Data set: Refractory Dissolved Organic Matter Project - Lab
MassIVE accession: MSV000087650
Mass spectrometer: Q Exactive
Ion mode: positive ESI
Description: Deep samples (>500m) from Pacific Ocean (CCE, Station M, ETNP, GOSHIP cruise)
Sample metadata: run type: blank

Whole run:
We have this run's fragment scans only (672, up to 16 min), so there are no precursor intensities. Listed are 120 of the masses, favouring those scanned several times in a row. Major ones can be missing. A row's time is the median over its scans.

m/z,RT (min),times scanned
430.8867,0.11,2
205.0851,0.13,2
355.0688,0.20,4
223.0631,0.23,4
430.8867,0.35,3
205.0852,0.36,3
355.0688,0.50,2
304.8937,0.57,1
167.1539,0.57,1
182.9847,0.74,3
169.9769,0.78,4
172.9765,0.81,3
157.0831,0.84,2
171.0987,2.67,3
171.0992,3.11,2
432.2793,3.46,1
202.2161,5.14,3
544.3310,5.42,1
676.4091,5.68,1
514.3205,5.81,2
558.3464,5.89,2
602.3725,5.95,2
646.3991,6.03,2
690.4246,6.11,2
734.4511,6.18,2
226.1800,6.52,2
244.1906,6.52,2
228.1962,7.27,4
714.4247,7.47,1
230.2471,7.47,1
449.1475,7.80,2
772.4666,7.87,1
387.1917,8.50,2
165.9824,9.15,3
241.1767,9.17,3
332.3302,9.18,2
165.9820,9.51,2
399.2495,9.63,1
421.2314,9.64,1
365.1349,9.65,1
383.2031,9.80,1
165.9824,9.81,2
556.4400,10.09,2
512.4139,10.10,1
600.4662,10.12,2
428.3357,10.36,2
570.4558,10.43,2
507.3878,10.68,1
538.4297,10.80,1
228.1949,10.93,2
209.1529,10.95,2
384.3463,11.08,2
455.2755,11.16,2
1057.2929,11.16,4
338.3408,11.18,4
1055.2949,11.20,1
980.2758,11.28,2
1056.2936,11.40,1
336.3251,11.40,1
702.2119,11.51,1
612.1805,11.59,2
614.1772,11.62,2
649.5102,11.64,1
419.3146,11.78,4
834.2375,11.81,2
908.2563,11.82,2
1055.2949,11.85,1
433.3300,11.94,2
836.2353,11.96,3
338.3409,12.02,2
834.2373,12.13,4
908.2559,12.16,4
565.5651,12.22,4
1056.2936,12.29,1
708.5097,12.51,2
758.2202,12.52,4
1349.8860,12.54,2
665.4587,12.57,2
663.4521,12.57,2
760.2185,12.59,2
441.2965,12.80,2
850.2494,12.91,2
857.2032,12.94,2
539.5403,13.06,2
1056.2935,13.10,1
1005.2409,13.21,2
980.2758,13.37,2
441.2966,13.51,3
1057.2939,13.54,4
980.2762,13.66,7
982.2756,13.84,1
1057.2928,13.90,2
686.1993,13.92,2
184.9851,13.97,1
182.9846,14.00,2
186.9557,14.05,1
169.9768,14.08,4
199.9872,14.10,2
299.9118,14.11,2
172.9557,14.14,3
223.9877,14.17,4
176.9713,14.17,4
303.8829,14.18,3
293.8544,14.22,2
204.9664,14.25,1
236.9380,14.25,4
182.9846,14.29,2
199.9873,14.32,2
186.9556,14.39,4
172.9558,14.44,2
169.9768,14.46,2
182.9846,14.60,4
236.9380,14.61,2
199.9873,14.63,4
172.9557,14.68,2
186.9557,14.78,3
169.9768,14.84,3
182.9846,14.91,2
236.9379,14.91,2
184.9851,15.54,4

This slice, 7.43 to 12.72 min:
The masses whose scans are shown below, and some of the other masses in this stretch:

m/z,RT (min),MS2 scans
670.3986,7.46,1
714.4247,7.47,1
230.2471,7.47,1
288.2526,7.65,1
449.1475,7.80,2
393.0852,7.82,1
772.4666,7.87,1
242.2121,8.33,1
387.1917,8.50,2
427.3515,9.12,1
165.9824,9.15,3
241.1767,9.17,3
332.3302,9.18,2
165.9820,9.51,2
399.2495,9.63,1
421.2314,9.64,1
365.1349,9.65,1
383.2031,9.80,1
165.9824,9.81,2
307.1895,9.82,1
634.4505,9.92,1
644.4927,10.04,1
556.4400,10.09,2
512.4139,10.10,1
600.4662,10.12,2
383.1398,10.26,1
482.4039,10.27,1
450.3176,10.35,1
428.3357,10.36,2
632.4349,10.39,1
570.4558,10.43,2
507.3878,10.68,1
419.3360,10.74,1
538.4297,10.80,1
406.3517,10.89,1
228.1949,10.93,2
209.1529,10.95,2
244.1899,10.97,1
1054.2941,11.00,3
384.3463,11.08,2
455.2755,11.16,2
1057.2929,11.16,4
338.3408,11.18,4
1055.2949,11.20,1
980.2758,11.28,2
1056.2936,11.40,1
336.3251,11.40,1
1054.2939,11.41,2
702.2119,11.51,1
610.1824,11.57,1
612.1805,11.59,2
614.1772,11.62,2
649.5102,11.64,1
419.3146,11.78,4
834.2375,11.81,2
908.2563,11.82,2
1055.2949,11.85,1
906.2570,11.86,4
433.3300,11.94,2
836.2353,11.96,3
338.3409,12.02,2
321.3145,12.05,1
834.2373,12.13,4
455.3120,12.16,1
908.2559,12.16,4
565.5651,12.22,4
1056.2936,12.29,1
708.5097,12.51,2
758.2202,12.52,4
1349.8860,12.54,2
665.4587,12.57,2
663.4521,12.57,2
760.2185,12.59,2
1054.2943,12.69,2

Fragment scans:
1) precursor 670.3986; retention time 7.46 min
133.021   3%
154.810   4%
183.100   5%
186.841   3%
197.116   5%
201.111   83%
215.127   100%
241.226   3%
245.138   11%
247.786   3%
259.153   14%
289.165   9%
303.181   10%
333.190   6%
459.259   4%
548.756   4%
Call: Likely formula C31H56O14 ([M+NH4]+, ion C31H60NO14+). Estimated probability 0.93. Class: Carboxylic acids and derivatives.
Structure candidates for C31H56O14 [M+NH4]+, most likely first:
  O=C(O)CCCCCCCC(=O)OCCOCCOCCOCCOCCOCCOCCOC(=O)CCCCCCC(=O)O (in silico) 19%
  something else 81%
Peak assignments:
  183.100 = C10H15O3+
  197.116 = C11H17O3+
  201.111 = C10H17O4+
  215.127 = C11H19O4+
  245.138 = C12H21O5+
  259.153 = C13H23O5+
  333.190 = C16H29O7+

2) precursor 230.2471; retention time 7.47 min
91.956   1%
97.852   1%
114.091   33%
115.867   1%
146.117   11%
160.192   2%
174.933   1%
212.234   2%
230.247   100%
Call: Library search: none. Formula: undetermined.

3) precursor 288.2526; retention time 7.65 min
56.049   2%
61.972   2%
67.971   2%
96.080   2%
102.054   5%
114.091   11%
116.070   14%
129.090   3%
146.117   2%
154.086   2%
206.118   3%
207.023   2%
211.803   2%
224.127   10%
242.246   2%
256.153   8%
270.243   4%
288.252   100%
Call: The ion is C16H34NO3+. Estimated probability 0.97.
Peak assignments:
  56.049 = C3H6N+
  96.080 = C6H10N+
  102.054 = C4H8NO2+ (C12H26O lost)
  114.091 = C6H12NO+ (C10H22O2 lost)
  116.070 = C5H10NO2+ (C11H24O lost)
  129.090 = C7H13O2+ (C9H21NO lost)
  146.117 = C7H16NO2+ (C9H18O lost)
  242.246 = C15H32NO+ (CH2O2 lost)
  288.252 = C16H34NO3+ (precursor)

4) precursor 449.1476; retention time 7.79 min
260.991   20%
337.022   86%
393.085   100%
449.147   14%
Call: Likely formula C19H30O8P2 ([M+H]+, ion C19H31O8P2+). Estimated probability 0.71.
Structure candidates for C19H30O8P2 [M+H]+, most likely first:
  CC(C)(C)c1ccc(OP2(=O)OCC3(COP(=O)(O)OC3)CO2)c(C(C)(C)C)c1 51%
  something else 49%
Peak assignments:
  260.991 = C5H11O8P2+ (C14H20 lost)
  337.022 = C11H15O8P2+ (C8H16 lost)
  393.085 = C15H23O8P2+ (C4H8 lost)
  449.147 = C19H31O8P2+ (precursor)

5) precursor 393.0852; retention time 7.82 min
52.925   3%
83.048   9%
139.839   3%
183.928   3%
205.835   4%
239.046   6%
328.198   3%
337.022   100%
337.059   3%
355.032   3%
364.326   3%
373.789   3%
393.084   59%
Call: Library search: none. Formula: undetermined. Mass differences fit C4H8 to 337.022.

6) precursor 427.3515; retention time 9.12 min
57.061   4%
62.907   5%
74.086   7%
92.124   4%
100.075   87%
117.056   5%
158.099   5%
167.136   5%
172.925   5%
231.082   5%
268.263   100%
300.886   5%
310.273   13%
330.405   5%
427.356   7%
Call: The ion is C24H47N2O4+. Estimated probability 0.95.
Peak assignments:
  100.075 = C5H10NO+
  268.263 = C17H34NO+ (C7H13NO3 lost)
  310.273 = C19H36NO2+ (C5H11NO2 lost)

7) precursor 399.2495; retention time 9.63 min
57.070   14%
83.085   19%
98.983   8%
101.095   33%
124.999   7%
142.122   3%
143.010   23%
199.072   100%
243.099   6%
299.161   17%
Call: [M+H]+, C18H39O7P, CCCCOCCOP(=O)(OCCOCCCC)OCCOCCCC, Tri(butoxyethyl)phosphate [level 2].
Peak assignments:
  57.070 = C4H9+ (piece *CCCC)
  83.085 = C6H11+
  98.983 = H4O4P+
  101.095 = C6H13O+ (piece *CCOCCCC)
  124.999 = C2H6O4P+
  143.010 = C2H8O5P+
  199.072 = C6H16O5P+
  243.099 = C8H20O6P+ (C10H20O lost)
  299.161 = C12H28O6P+ (piece *OP(=O)(OCCOCCCC)OCCOCCCC)

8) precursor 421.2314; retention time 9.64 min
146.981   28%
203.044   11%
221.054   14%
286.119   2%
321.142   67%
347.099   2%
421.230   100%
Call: Comes out with scan 7, and the two masses fit one molecule, C18H39O7P, as [M+H]+ there and [M+Na]+ here. So this ion is probably C18H39NaO7P+.
Structure candidates for C18H39O7P [M+Na]+, most likely first:
  Tri(butoxyethyl)phosphate, CCCCOCCOP(=O)(OCCOCCCC)OCCOCCCC 17%
  something else 83%
Peak assignments:
  146.981 = C2H5NaO4P+
  203.044 = C6H13NaO4P+
  221.054 = C6H15NaO5P+
  321.142 = C12H27NaO6P+ (C6H12O lost)
  421.230 = C18H39NaO7P+ (precursor)

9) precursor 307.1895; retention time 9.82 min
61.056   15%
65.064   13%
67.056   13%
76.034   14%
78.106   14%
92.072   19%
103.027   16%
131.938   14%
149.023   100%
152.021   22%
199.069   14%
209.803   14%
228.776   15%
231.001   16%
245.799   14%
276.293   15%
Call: Likely formula C18H26O4 ([M+H]+, ion C18H27O4+).

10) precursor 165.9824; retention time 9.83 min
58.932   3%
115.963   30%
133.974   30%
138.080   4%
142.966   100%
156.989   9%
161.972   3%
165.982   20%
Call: Likely inorganic or metal-containing ion. Estimated probability 0.80.

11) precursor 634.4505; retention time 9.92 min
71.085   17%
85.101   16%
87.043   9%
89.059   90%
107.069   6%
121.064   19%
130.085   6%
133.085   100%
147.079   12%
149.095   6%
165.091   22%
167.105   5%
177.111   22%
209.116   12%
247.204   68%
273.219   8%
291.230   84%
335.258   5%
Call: The ion is C33H64NO10+. Estimated probability 1.00.
Peak assignments:
  71.085 = C5H11+
  85.101 = C6H13+
  87.043 = C4H7O2+
  89.059 = C4H9O2+
  107.069 = C4H11O3+
  121.064 = C8H9O+
  133.085 = C6H13O3+
  147.079 = C10H11O+
  149.095 = C10H13O+
  165.091 = C10H13O2+
  167.105 = C10H15O2+
  177.111 = C8H17O4+
  209.116 = C12H17O3+
  247.204 = C17H27O+
  273.219 = C19H29O+
  291.230 = C19H31O2+

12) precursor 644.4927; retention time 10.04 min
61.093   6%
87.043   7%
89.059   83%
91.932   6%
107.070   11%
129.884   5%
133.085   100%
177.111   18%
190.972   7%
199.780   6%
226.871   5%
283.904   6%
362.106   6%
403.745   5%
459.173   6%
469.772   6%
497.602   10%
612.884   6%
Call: [M+NH4]+ of C32H66O11; a weak lead is CCCCCCCCCCCCOCCOCCOCCOCCOCCOCCOCCOCCOCCOCCO or something close to it. Estimated probability 0.53. Class: Organooxygen compounds. This scan alone may not settle the call.
Peak assignments:
  87.043 = C4H7O2+
  89.059 = C4H9O2+
  107.070 = C4H11O3+
  133.085 = C6H13O3+
  177.111 = C8H17O4+

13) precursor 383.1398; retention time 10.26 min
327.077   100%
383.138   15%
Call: Likely formula C22H23O4P ([M+H]+, ion C22H24O4P+). Estimated probability 0.72.
Structure candidates for C22H23O4P [M+H]+, most likely first:
  (4-tert-butylphenyl) diphenyl phosphate, CC(C)(C)c1ccc(OP(=O)(Oc2ccccc2)Oc2ccccc2)cc1 41%
  (2-tert-butylphenyl) diphenyl phosphate, CC(C)(C)c1ccccc1OP(=O)(Oc1ccccc1)Oc1ccccc1 15%
  (2-butan-2-ylphenyl) diphenyl phosphate, CCC(C)c1ccccc1OP(=O)(Oc1ccccc1)Oc1ccccc1 5%
  something else 39%
Peak assignments:
  327.077 = C18H16O4P+ (C4H8 lost)
  383.138 = C22H24O4P+ (precursor)

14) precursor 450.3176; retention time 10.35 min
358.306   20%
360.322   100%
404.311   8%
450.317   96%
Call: The ion is C24H45NNaO5+. Another ion of the same compound would help confirm this. Estimated probability 0.94.
Peak assignments:
  358.306 = C22H41NNaO+ (C2H4O4 lost)
  360.322 = C22H43NNaO+ (C2H2O4 lost)
  404.311 = C23H43NNaO3+ (CH2O2 lost)
  450.317 = C24H45NNaO5+ (precursor)

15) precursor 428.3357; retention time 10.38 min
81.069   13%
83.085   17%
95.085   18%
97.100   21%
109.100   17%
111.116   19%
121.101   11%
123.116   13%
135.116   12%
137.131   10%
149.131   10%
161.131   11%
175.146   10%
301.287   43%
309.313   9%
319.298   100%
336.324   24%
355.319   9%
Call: The ion is C24H46NO5+. Estimated probability 0.96.
Peak assignments:
  81.069 = C6H9+
  83.085 = C6H11+
  95.085 = C7H11+
  97.100 = C7H13+
  109.100 = C8H13+
  111.116 = C8H15+
  121.101 = C9H13+
  123.116 = C9H15+
  135.116 = C10H15+
  137.131 = C10H17+
  149.131 = C11H17+
  161.131 = C12H17+
  301.287 = C22H37+
  309.313 = C21H41O+ (C3H5NO4 lost)
  319.298 = C22H39O+ (C2H7NO4 lost)
  336.324 = C22H42NO+ (C2H4O4 lost)
  355.319 = C22H43O3+ (C2H3NO2 lost)

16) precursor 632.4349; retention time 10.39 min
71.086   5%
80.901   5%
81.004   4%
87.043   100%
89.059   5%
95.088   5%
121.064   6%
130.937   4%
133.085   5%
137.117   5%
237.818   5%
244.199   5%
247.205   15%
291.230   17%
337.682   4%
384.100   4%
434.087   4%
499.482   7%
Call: The ion is C33H62NO10+. Estimated probability 0.97. Class: Phenol ethers.
Peak assignments:
  71.086 = C5H11+
  87.043 = C4H7O2+
  89.059 = C4H9O2+
  121.064 = C8H9O+
  133.085 = C6H13O3+
  247.205 = C17H27O+
  291.230 = C19H31O2+

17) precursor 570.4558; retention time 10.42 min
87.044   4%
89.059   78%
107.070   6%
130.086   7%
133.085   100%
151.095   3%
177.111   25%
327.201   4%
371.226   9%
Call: Likely formula C29H60O9 ([M+NH4]+, ion C29H64NO9+). Estimated probability 0.95. Class: Organooxygen compounds.
Structure candidates for C29H60O9 [M+NH4]+, most likely first:
  CCCCCCCCCCCC(C)OCCOCCOCCOCCOCCOCCOCCOCCO 26%
  CCCCCCCCCCCCCOCCOCCOCCOCCOCCOCCOCCOCCO 14%
  CCCCCCCCCCC(CC)OCCOCCOCCOCCOCCOCCOCCOCCO (in silico) 4%
  CCCCCCC(CCCCCC)OCCOCCOCCOCCOCCOCCOCCOCCO (in silico) 3%
  something else 53%
Peak assignments:
  89.059 = C4H9O2+
  107.070 = C4H11O3+
  133.085 = C6H13O3+
  177.111 = C8H17O4+
  371.226 = C16H35O9+ (C13H29N lost)

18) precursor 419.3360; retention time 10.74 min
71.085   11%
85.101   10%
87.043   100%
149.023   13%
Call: Likely formula C23H46O6 ([M+H]+, ion C23H47O6+). Estimated probability 0.87.
Structure candidates for C23H46O6 [M+H]+, most likely first:
  2-[2-[2-(2-tridecoxyethoxy)ethoxy]ethoxy]ethyl acetate, CCCCCCCCCCCCCOCCOCCOCCOCCOC(C)=O 26%
  CCCCOCCOCCOCCOCCCC(=O)OCCC(C)CC(C)(C)C 3%
  something else 71%
Peak assignments:
  71.085 = C5H11+
  85.101 = C6H13+
  87.043 = C4H7O2+

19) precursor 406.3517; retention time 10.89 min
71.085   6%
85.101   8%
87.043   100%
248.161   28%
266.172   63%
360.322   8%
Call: Likely formula C22H44O5 ([M+NH4]+, ion C22H48NO5+). This scan alone may not settle the call. Estimated probability 0.89.
Structure candidates for C22H44O5 [M+NH4]+, most likely first:
  CCCCCCCCCCCCCCOCCOCCOCCOC(C)=O (in silico) 20%
  something else 80%
Peak assignments:
  71.085 = C5H11+
  85.101 = C6H13+
  87.043 = C4H7O2+

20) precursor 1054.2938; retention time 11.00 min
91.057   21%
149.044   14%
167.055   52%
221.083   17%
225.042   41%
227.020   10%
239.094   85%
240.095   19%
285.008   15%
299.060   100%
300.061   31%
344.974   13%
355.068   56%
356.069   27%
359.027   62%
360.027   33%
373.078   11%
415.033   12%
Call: Likely siloxane background ion. Estimated probability 0.95.

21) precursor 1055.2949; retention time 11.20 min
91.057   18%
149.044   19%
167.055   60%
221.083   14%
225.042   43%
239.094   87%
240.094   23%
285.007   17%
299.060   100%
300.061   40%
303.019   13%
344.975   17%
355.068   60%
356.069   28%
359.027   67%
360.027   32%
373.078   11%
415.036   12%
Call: Likely siloxane background ion. Estimated probability 0.95.

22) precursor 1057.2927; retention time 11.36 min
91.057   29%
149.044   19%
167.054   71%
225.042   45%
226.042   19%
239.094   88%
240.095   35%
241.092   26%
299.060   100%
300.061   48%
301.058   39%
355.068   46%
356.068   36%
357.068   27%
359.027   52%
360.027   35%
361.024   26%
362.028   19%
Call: Likely siloxane background ion. Estimated probability 0.95.

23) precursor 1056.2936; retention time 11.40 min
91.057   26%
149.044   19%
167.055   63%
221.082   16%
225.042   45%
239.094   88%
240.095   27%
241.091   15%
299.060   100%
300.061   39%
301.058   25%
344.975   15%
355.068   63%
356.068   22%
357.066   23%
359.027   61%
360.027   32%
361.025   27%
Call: Likely siloxane background ion. Estimated probability 0.95.

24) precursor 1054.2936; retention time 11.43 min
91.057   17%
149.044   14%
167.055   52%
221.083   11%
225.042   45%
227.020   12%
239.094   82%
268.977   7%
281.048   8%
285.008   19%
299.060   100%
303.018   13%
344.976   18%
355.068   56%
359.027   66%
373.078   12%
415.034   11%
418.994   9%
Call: Likely siloxane background ion. Estimated probability 0.95.

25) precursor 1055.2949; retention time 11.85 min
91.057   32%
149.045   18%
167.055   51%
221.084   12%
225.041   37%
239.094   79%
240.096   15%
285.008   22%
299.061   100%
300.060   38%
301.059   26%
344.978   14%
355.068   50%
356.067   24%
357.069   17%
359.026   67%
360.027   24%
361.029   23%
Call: Likely siloxane background ion. Estimated probability 0.95.

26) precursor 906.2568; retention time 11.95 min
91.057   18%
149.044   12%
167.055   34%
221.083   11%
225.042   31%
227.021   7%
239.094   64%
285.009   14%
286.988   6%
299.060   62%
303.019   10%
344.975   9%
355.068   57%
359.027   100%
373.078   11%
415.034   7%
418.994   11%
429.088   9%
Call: Likely siloxane background ion. Estimated probability 0.95.

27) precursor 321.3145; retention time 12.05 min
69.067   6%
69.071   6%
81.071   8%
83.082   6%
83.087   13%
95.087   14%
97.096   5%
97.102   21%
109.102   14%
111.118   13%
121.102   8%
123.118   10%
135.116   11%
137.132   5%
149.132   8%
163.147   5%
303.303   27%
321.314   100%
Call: The ion is C22H41O+. This scan alone may not settle the call.

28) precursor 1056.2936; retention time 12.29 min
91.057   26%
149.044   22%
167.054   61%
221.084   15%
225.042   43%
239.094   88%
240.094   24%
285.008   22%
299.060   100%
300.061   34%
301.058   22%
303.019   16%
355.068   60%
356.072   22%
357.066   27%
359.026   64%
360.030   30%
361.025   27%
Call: Likely siloxane background ion. Estimated probability 0.95.

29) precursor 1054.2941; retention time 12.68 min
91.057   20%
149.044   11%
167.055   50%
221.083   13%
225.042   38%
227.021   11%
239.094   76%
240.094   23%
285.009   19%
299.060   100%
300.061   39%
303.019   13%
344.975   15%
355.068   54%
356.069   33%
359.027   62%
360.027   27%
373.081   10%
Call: Likely siloxane background ion. Estimated probability 0.95.

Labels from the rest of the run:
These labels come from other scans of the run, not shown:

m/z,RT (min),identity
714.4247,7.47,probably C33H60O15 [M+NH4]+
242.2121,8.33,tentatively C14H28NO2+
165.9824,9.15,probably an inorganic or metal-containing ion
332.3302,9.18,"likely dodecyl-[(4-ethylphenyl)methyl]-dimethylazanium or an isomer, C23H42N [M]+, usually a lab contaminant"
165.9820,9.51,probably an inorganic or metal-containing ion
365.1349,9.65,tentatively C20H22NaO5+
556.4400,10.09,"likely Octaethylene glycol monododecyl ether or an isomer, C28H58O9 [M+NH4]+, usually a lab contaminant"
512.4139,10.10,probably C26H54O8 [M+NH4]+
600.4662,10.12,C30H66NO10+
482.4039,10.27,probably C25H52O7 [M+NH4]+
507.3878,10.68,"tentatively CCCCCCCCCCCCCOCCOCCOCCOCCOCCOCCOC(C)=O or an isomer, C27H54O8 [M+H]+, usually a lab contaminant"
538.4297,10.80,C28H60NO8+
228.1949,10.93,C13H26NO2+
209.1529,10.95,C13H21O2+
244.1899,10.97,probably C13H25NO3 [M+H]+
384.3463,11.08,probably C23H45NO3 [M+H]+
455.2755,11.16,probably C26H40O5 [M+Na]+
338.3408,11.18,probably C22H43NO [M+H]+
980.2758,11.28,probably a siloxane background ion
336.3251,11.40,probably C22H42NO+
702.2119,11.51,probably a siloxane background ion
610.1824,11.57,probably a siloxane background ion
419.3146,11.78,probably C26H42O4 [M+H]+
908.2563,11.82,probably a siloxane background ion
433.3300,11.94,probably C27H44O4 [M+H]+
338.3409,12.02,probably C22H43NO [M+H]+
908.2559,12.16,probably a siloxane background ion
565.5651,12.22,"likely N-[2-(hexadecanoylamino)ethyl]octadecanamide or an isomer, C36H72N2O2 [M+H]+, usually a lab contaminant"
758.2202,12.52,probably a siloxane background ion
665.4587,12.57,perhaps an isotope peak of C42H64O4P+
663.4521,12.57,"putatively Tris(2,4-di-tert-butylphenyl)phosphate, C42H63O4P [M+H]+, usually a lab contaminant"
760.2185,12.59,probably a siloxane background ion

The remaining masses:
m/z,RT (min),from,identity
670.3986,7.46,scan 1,probably C31H56O14 [M+NH4]+
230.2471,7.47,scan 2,unknown
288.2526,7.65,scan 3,C16H34NO3+
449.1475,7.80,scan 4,probably C19H30O8P2 [M+H]+
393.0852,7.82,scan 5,unknown
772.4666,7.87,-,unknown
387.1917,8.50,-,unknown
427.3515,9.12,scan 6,C24H47N2O4+
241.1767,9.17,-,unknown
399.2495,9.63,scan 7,"putatively Tri(butoxyethyl)phosphate, C18H39O7P [M+H]+, usually a lab contaminant"
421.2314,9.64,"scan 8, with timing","probably [M+Na]+ of the molecule that gives 399.2495 (putatively Tri(butoxyethyl)phosphate), usually a lab contaminant"
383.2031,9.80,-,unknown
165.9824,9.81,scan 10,probably an inorganic or metal-containing ion
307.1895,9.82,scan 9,probably C18H26O4 [M+H]+
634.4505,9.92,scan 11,C33H64NO10+
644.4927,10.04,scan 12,"tentatively CCCCCCCCCCCCOCCOCCOCCOCCOCCOCCOCCOCCOCCOCCO or an isomer, C32H66O11 [M+NH4]+, usually a lab contaminant"
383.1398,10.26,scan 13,probably C22H23O4P [M+H]+
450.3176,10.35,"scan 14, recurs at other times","probably C24H45NNaO5+ (perhaps background, or a peak's tail)"
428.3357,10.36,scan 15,C24H46NO5+
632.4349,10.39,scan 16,C33H62NO10+
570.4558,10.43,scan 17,probably C29H60O9 [M+NH4]+
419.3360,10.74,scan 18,probably C23H46O6 [M+H]+
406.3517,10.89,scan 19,probably C22H44O5 [M+NH4]+
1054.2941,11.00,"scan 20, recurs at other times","probably a siloxane background ion (perhaps background, or a peak's tail)"
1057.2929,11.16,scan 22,probably a siloxane background ion
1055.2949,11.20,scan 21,probably a siloxane background ion
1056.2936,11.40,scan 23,probably a siloxane background ion
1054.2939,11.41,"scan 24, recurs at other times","probably a siloxane background ion (perhaps background, or a peak's tail)"
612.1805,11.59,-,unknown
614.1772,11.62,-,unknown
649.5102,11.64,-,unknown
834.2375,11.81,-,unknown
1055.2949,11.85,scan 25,probably a siloxane background ion
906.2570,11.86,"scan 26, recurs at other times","probably a siloxane background ion (perhaps background, or a peak's tail)"
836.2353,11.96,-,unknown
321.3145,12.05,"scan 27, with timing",probably [M+H-NH3]+ of the molecule that gives 338.3409 (C22H43NO)
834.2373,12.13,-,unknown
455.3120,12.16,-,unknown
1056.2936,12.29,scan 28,probably a siloxane background ion
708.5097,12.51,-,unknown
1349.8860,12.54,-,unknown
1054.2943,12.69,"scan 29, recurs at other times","probably a siloxane background ion (perhaps background, or a peak's tail)"

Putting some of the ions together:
- At 9.63 min, 2 masses probably come from one molecule, putatively Tri(butoxyethyl)phosphate (C18H39O7P), usually a lab contaminant: 399.2495 [M+H]+ and 421.2314 [M+Na]+.
- At 12.02 min, 2 masses probably come from one molecule, C22H43NO: 338.3409 [M+H]+ and 321.3145 [M+H-NH3]+.